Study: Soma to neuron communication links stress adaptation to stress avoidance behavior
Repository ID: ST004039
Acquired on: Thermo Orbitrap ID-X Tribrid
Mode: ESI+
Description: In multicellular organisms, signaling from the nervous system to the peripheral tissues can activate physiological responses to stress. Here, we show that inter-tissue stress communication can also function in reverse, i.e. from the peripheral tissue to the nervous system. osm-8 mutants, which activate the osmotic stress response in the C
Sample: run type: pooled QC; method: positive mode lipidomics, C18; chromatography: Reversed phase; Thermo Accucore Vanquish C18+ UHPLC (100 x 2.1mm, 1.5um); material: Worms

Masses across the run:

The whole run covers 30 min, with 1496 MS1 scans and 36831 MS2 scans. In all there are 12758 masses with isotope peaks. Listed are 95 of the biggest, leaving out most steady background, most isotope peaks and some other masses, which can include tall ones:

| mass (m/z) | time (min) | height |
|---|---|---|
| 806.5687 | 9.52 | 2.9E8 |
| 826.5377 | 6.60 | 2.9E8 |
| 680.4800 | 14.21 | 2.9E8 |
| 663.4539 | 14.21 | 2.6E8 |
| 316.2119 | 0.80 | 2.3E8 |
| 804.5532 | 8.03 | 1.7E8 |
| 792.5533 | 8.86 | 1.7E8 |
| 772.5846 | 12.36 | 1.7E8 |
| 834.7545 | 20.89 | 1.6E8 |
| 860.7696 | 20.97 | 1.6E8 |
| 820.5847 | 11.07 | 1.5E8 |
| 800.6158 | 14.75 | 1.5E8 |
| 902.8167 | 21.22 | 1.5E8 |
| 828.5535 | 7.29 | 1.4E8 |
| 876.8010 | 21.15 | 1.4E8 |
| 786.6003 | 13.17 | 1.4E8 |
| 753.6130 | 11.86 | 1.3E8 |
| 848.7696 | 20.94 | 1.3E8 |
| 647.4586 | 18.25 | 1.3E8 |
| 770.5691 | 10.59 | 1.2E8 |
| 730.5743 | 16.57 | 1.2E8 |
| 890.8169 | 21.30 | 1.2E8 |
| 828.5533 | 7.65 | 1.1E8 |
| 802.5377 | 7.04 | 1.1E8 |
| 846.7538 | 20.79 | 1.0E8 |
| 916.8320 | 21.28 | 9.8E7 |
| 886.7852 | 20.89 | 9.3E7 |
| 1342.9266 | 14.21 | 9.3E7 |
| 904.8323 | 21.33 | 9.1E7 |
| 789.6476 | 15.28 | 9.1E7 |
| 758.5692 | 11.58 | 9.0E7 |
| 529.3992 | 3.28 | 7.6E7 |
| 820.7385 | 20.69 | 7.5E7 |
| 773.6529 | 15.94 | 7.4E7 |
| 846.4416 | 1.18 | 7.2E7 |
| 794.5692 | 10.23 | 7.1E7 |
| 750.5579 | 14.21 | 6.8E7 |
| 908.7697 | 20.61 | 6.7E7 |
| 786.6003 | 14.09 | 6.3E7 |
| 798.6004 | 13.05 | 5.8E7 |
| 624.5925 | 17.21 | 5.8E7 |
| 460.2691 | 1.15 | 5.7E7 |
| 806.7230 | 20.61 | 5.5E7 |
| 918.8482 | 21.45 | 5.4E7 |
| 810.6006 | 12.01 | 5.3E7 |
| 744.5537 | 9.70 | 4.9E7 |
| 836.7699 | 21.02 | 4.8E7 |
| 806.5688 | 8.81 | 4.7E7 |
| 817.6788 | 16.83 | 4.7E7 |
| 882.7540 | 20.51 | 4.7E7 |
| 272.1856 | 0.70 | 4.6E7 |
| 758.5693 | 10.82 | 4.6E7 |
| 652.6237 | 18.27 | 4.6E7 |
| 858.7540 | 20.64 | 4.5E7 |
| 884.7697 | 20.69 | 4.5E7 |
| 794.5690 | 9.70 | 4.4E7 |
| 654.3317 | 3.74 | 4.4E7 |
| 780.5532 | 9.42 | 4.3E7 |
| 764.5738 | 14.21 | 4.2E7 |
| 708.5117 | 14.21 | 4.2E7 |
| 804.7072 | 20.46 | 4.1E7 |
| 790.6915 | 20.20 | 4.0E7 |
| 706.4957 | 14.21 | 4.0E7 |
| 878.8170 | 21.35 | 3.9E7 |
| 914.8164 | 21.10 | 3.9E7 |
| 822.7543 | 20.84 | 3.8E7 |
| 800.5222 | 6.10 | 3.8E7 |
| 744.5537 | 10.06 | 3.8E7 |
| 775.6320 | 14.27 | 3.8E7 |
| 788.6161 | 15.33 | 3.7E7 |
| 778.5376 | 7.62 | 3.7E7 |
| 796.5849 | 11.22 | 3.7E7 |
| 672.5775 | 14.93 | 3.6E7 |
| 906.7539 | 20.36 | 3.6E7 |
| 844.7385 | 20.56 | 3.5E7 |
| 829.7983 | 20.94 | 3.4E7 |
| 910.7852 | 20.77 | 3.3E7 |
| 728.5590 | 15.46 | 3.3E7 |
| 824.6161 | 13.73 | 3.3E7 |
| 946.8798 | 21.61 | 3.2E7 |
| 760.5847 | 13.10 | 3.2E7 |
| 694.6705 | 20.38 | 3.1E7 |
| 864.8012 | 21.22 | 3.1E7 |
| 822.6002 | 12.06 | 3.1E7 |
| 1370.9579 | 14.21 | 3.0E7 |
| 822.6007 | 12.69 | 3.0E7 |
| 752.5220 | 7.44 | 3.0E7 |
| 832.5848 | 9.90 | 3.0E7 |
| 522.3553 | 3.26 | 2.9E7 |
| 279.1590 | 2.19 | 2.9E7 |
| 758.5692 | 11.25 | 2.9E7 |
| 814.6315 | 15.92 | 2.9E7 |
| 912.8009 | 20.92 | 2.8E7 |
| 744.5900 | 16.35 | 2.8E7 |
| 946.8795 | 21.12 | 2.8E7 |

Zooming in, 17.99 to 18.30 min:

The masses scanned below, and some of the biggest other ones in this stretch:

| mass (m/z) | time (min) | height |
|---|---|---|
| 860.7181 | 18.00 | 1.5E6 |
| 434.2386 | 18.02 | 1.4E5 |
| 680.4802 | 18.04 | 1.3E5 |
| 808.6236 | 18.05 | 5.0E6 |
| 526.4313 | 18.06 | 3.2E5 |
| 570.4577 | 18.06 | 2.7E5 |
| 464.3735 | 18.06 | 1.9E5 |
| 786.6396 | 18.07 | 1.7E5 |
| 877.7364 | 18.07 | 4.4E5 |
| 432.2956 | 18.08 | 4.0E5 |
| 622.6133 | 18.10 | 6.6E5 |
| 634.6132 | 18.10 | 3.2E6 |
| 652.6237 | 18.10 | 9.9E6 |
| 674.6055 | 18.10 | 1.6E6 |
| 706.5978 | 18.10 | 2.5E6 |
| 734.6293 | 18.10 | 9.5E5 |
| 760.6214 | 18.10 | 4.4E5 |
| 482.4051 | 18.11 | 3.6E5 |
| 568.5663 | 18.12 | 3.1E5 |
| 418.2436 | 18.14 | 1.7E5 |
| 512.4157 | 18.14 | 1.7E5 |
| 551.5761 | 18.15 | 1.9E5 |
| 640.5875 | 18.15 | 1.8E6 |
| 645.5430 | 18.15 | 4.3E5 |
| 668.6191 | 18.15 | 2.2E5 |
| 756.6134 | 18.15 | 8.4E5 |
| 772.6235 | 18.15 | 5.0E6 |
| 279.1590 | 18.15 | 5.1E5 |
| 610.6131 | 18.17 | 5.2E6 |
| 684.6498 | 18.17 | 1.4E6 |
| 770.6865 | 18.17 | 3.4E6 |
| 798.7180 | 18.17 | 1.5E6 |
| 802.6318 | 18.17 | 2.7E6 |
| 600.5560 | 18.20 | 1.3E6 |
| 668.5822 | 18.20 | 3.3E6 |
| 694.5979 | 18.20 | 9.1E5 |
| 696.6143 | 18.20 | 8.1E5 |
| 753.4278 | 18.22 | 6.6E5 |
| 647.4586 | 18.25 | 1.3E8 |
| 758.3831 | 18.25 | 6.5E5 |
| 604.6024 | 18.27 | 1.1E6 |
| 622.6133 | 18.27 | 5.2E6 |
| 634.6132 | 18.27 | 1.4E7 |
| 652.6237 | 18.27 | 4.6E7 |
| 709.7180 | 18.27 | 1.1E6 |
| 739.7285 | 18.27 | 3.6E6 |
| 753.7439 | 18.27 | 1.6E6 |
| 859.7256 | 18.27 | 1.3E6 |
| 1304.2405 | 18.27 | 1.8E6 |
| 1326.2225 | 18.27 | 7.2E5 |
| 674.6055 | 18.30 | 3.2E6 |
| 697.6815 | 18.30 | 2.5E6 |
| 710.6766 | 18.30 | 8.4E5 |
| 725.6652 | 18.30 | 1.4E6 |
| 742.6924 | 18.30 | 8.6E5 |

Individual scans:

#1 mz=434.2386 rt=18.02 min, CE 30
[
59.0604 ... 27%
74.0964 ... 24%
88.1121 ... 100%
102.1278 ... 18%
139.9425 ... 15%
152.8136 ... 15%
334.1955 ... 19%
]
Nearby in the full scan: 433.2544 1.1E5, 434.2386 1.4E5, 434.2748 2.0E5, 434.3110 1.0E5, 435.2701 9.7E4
Low-mass fragments fit 102.1278 C6H16N+, 88.1121 C5H14N+, 74.0964 C4H12N+, 59.0604 C2H7N2+. The spectrum may be mixed.

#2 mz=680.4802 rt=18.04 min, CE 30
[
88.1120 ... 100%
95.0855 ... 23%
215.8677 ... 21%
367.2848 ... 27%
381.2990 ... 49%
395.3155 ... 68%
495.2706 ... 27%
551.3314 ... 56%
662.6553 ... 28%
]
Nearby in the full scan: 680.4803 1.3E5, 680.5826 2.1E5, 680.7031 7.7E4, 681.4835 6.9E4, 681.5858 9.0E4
Composition C42H67NO4P+; not identified further. Another ion of the same compound would help confirm this. The spectrum may be mixed.

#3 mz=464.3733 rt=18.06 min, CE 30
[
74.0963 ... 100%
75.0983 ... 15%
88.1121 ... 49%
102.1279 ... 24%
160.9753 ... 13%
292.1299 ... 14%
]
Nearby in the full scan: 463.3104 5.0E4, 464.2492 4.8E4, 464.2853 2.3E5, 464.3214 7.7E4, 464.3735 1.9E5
Composition C28H50NO4+; not identified further. Estimated probability 0.98.
Peaks:
  m/z 74.0963 C4H12N+
  m/z 88.1121 C5H14N+
  m/z 102.1279 C6H16N+

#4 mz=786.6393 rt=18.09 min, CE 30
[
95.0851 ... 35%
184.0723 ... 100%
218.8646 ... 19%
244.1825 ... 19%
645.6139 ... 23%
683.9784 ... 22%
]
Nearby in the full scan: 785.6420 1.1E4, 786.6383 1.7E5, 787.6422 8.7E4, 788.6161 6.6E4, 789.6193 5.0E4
Precursor ion composition C45H89NO7P+; no structure assigned.
Peaks:
  m/z 95.0851 C7H11+
  m/z 184.0723 C5H15NO4P+

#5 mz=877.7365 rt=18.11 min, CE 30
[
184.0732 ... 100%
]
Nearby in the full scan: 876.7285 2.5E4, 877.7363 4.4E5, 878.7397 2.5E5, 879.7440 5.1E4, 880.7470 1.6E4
Composition C49H102N2O8P+; not identified further. Estimated probability 0.97.
Peaks:
  m/z 184.0732 C5H15NO4P+

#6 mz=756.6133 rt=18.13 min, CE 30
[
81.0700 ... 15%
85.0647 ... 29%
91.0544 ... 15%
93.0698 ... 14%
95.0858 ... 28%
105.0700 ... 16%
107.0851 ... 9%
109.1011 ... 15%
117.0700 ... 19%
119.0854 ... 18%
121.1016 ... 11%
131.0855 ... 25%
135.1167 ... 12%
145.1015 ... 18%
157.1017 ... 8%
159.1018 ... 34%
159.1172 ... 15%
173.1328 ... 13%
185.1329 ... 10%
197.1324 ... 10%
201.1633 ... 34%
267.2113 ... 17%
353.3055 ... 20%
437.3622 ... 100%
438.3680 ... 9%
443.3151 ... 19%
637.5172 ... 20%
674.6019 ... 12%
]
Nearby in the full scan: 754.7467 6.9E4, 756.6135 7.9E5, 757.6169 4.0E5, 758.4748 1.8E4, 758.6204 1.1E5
Tentative composition C47H82NO6+.
Peaks:
  m/z 81.0700 C6H9+
  m/z 85.0647 C5H9O+
  m/z 91.0544 C7H7+
  m/z 93.0698 C7H9+
  m/z 95.0858 C7H11+
  m/z 105.0700 C8H9+
  m/z 107.0851 C8H11+
  m/z 109.1011 C8H13+
  m/z 117.0700 C9H9+
  m/z 119.0854 C9H11+
  m/z 121.1016 C9H13+
  m/z 131.0855 C10H11+
  m/z 135.1167 C10H15+
  m/z 145.1015 C11H13+
  m/z 157.1017 C12H13+
  m/z 159.1018 C8H15O3+
  m/z 159.1172 C12H15+
  m/z 173.1328 C13H17+
  m/z 185.1329 C14H17+
  m/z 197.1324 C15H17+
  m/z 201.1633 C15H21+
  m/z 353.3055 C22H41O3+
  m/z 437.3622 C27H49O4+
  m/z 443.3151 C28H43O4+
  m/z 637.5172 C42H69O4+ (loss of C5H13NO2)

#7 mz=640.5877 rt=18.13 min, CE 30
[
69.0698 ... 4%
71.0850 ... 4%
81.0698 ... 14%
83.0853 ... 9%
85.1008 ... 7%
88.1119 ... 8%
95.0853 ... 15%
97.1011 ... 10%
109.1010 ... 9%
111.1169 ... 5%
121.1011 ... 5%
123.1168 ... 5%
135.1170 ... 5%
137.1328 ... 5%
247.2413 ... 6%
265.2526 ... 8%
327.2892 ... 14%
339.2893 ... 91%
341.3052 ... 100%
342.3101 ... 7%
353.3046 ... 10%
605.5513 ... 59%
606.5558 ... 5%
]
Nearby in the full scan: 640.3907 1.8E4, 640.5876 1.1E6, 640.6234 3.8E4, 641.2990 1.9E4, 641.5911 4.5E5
Fragments are those of a diacylglycerol. Mass fits DG 18:0_18:1, C39H74O5, as [M+NH4]+.
Peaks:
  m/z 69.0698 C5H9+
  m/z 71.0850 C5H11+
  m/z 81.0698 C6H9+
  m/z 83.0853 C6H11+
  m/z 85.1008 C6H13+
  m/z 88.1119 C5H14N+
  m/z 95.0853 C7H11+
  m/z 97.1011 C7H13+
  m/z 109.1010 C8H13+
  m/z 111.1169 C8H15+
  m/z 121.1011 C9H13+
  m/z 123.1168 C9H15+
  m/z 135.1170 C10H15+
  m/z 137.1328 C10H17+
  m/z 247.2413 C18H31+
  m/z 265.2526 C18H33O+
  m/z 327.2892 C20H39O3+
  m/z 339.2893 C21H39O3+
  m/z 341.3052 C21H41O3+
  m/z 353.3046 C22H41O3+

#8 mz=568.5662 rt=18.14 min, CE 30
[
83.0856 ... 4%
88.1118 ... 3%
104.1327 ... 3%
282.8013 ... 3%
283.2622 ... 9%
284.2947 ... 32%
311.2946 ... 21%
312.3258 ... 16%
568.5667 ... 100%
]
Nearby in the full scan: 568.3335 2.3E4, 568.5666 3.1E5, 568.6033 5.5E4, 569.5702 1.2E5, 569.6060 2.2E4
Composition C36H74NO3+; not identified further. Estimated probability 0.99.
Peaks:
  m/z 83.0856 C6H11+
  m/z 283.2622 C18H35O2+
  m/z 284.2947 C18H38NO+
  m/z 311.2946 C20H39O2+
  m/z 312.3258 C20H42NO+
  m/z 568.5667 precursor

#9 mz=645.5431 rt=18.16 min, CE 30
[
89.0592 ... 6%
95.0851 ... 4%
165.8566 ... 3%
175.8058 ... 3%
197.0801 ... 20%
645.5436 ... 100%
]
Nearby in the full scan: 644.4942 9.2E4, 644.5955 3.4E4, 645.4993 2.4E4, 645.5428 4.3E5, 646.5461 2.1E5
Elutes with scan 7, and together they fit one molecule, C39H74O5, as [M+NH4]+ there and [M+Na]+ here. So this ion is probably C39H74NaO5+.
Peaks:
  m/z 95.0851 C7H11+
  m/z 197.0801 C10H13O4+
  m/z 645.5436 precursor

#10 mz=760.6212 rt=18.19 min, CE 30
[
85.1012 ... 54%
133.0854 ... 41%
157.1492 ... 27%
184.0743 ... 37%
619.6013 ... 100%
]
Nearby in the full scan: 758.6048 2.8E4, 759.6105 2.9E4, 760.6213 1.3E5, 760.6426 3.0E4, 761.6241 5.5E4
Composition C43H87NO7P+; not identified further. Estimated probability 0.96.
Peaks:
  m/z 85.1012 C6H13+
  m/z 619.6013 C41H79O3+ (loss of C2H8NO4P)

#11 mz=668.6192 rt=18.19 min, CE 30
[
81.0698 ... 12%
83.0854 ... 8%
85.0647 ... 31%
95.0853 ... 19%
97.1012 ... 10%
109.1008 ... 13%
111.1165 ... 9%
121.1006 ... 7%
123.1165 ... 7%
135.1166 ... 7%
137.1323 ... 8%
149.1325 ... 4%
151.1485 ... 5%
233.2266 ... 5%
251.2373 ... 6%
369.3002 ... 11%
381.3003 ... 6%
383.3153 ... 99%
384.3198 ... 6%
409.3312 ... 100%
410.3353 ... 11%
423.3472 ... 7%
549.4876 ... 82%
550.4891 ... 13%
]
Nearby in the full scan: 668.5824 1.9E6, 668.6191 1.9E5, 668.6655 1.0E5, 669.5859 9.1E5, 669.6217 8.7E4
Tentative composition C41H82NO5+. The spectrum may be mixed.

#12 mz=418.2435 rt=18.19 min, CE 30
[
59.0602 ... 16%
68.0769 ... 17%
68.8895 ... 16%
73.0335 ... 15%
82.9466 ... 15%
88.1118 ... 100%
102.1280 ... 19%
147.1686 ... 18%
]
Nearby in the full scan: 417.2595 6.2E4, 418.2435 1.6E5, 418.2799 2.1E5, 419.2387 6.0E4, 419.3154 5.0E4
Formula candidates: C20H36NO8+ 0.36. Low-mass fragments fit 102.1280 C6H16N+, 88.1118 C5H14N+, 59.0602 C2H7N2+. The spectrum may be mixed.

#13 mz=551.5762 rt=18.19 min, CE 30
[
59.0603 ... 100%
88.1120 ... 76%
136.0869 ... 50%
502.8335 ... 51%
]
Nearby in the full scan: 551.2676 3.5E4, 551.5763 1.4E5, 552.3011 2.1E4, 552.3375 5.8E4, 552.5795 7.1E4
Tentative composition C37H75O2+. Another ion of the same compound would help confirm this. Much of the strong signal is not assigned to this ion.

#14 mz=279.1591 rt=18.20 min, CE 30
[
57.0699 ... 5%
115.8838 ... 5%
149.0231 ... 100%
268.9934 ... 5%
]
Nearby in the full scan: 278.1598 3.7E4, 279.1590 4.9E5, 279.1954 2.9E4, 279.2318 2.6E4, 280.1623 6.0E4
C16H23O4+; most likely C16H22O4 as [M+H]+. No structure assigned. Estimated probability 0.83. Likely class: Benzene and substituted derivatives.
Peaks:
  m/z 57.0699 C4H9+
  m/z 149.0231 C8H5O3+ (loss of C8H18O)

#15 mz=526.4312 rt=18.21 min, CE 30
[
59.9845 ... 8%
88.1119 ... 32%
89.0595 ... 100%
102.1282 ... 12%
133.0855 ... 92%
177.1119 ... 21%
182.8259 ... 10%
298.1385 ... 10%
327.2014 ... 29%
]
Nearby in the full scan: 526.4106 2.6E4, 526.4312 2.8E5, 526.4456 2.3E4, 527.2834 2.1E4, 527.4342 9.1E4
Composition C27H60NO8+; not identified further. Estimated probability 0.94.
Peaks:
  m/z 327.2014 C14H31O8+ (loss of C13H29N)

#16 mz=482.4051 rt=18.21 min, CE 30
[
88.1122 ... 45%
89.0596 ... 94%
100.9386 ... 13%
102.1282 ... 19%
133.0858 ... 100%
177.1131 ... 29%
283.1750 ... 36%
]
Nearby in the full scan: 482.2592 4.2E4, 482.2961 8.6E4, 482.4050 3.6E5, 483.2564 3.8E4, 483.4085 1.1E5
Composition C25H56NO7+; not identified further. Estimated probability 0.98.
Peaks:
  m/z 283.1750 C12H27O7+ (loss of C13H29N)

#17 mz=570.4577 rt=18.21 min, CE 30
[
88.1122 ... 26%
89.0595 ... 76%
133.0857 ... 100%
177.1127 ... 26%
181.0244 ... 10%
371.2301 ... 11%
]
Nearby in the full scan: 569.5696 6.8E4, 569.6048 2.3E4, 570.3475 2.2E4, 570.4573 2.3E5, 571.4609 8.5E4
Composition C29H64NO9+; not identified further. Estimated probability 0.97.
Peaks:
  m/z 89.0595 C4H9O2+
  m/z 133.0857 C6H13O3+
  m/z 177.1127 C8H17O4+

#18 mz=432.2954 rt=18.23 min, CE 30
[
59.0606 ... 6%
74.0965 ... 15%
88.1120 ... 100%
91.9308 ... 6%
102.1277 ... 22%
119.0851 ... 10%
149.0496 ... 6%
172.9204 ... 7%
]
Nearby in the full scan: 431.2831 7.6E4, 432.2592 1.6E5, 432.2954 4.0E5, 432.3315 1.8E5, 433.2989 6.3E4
Tentative composition C22H42NO7+. Estimated probability 0.72.
Chance of each structure for C22H38O7 [M+NH4]+:
  Ascorbyl palmitate, CCCCCCCCCCCCCCCC(=O)OCC(O)C1OC(=O)C(O)=C1O 14%
  something else 86%
Peaks:
  m/z 74.0965 C4H12N+
  m/z 88.1120 C5H14N+
  m/z 102.1277 C6H16N+
  m/z 119.0851 C9H11+

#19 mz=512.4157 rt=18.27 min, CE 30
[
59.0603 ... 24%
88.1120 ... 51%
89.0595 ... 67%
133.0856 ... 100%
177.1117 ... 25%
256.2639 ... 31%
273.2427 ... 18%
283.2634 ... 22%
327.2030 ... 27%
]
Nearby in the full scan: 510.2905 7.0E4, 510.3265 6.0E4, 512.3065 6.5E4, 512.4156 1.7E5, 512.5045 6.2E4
Composition C26H58NO8+; not identified further. Estimated probability 0.99.
Peaks:
  m/z 89.0595 C4H9O2+
  m/z 133.0856 C6H13O3+
  m/z 177.1117 C8H17O4+
  m/z 256.2639 C16H34NO+
  m/z 273.2427 C16H33O3+

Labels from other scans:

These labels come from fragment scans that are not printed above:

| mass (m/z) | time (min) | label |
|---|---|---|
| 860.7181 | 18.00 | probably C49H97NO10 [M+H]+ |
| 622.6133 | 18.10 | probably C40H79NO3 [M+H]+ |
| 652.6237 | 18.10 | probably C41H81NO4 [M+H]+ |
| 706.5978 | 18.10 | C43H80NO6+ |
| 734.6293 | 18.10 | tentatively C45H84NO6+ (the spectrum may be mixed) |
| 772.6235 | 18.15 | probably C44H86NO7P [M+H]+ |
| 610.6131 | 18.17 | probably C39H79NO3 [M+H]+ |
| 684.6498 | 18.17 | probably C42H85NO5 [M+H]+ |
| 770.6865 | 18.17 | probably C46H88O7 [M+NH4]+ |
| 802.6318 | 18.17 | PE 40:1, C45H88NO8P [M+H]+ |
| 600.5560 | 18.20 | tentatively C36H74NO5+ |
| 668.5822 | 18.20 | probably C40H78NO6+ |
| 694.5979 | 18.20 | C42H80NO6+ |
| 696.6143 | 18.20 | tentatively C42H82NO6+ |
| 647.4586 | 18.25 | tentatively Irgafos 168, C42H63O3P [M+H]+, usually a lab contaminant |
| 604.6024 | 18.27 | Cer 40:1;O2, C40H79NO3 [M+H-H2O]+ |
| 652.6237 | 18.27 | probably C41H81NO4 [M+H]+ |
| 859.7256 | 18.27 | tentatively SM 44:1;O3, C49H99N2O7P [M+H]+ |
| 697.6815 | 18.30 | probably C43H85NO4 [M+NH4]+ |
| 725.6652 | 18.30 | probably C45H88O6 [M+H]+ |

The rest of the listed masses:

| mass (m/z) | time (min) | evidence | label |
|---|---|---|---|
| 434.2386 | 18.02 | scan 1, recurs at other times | unknown (perhaps background, or a peak's tail) |
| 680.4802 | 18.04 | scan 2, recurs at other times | probably C42H67NO4P+ (the spectrum may be mixed) (perhaps background, or a peak's tail) |
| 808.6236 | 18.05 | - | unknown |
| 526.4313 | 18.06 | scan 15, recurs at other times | C27H60NO8+ (perhaps background, or a peak's tail) |
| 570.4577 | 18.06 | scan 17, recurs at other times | C29H64NO9+ (perhaps background, or a peak's tail) |
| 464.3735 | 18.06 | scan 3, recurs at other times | C28H50NO4+ (perhaps background, or a peak's tail) |
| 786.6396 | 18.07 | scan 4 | C45H89NO7P+ |
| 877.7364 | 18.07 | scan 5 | C49H102N2O8P+ |
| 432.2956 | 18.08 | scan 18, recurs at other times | tentatively C22H42NO7+ (perhaps background, or a peak's tail) |
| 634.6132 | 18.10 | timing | probably [M+H-H2O]+ of the molecule that gives 652.6237 (C41H81NO4) |
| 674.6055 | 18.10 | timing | probably [M+Na]+ of the molecule that gives 652.6237 (C41H81NO4) |
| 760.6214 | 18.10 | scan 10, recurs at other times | C43H87NO7P+ (perhaps background, or a peak's tail) |
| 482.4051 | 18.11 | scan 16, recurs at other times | C25H56NO7+ (perhaps background, or a peak's tail) |
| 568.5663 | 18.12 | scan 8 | C36H74NO3+ |
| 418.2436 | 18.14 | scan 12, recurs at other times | unknown (perhaps background, or a peak's tail) |
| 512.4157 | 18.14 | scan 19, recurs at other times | C26H58NO8+ (perhaps background, or a peak's tail) |
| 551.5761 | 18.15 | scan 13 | tentatively C37H75O2+ (the spectrum may be mixed) |
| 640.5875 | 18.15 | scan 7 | DG 18:0_18:1, C39H74O5 [M+NH4]+ |
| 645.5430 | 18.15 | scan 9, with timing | probably [M+Na]+ of the molecule that gives 640.5875 (DG 18:0_18:1) |
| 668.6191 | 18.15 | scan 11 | tentatively C41H82NO5+ (the spectrum may be mixed) |
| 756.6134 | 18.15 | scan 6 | tentatively C47H82NO6+ |
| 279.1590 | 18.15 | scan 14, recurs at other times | probably C16H22O4 [M+H]+ (perhaps background, or a peak's tail) |
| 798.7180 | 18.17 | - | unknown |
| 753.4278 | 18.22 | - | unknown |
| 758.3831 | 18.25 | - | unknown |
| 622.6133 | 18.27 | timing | probably [M+H]+ of the molecule that gives 604.6024 (Cer 40:1;O2) |
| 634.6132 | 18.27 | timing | probably [M+H-H2O]+ of the molecule that gives 652.6237 (C41H81NO4) |
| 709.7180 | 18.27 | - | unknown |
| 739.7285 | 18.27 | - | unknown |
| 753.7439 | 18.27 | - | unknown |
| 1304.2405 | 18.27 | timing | probably [2M+H]+ of the molecule that gives 652.6237 (C41H81NO4) |
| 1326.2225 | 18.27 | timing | probably [2M+Na]+ of the molecule that gives 652.6237 (C41H81NO4) |
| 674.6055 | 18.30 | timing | probably [M+Na]+ of the molecule that gives 652.6237 (C41H81NO4) |
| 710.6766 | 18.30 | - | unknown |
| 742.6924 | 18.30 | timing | probably [M+NH4]+ of the molecule that gives 725.6652 (C45H88O6) |

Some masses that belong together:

- At 18.10 min, 3 masses probably come from one molecule, C41H81NO4: 652.6237 [M+H]+, 674.6055 [M+Na]+ and 634.6132 [M+H-H2O]+.
- At 18.15 min, 2 masses probably come from one molecule, DG 18:0_18:1 (C39H74O5): 640.5875 [M+NH4]+ and 645.5430 [M+Na]+.
- At 18.27 min, 2 masses probably come from one molecule, Cer 40:1;O2 (C40H79NO3): 604.6024 [M+H-H2O]+ and 622.6133 [M+H]+.
- At 18.27 min, 5 masses probably come from one molecule, C41H81NO4: 652.6237 [M+H]+, 674.6055 [M+Na]+, 634.6132 [M+H-H2O]+, 1304.2405 [2M+H]+ and 1326.2225 [2M+Na]+.
- At 18.30 min, 2 masses probably come from one molecule, C45H88O6: 725.6652 [M+H]+ and 742.6924 [M+NH4]+.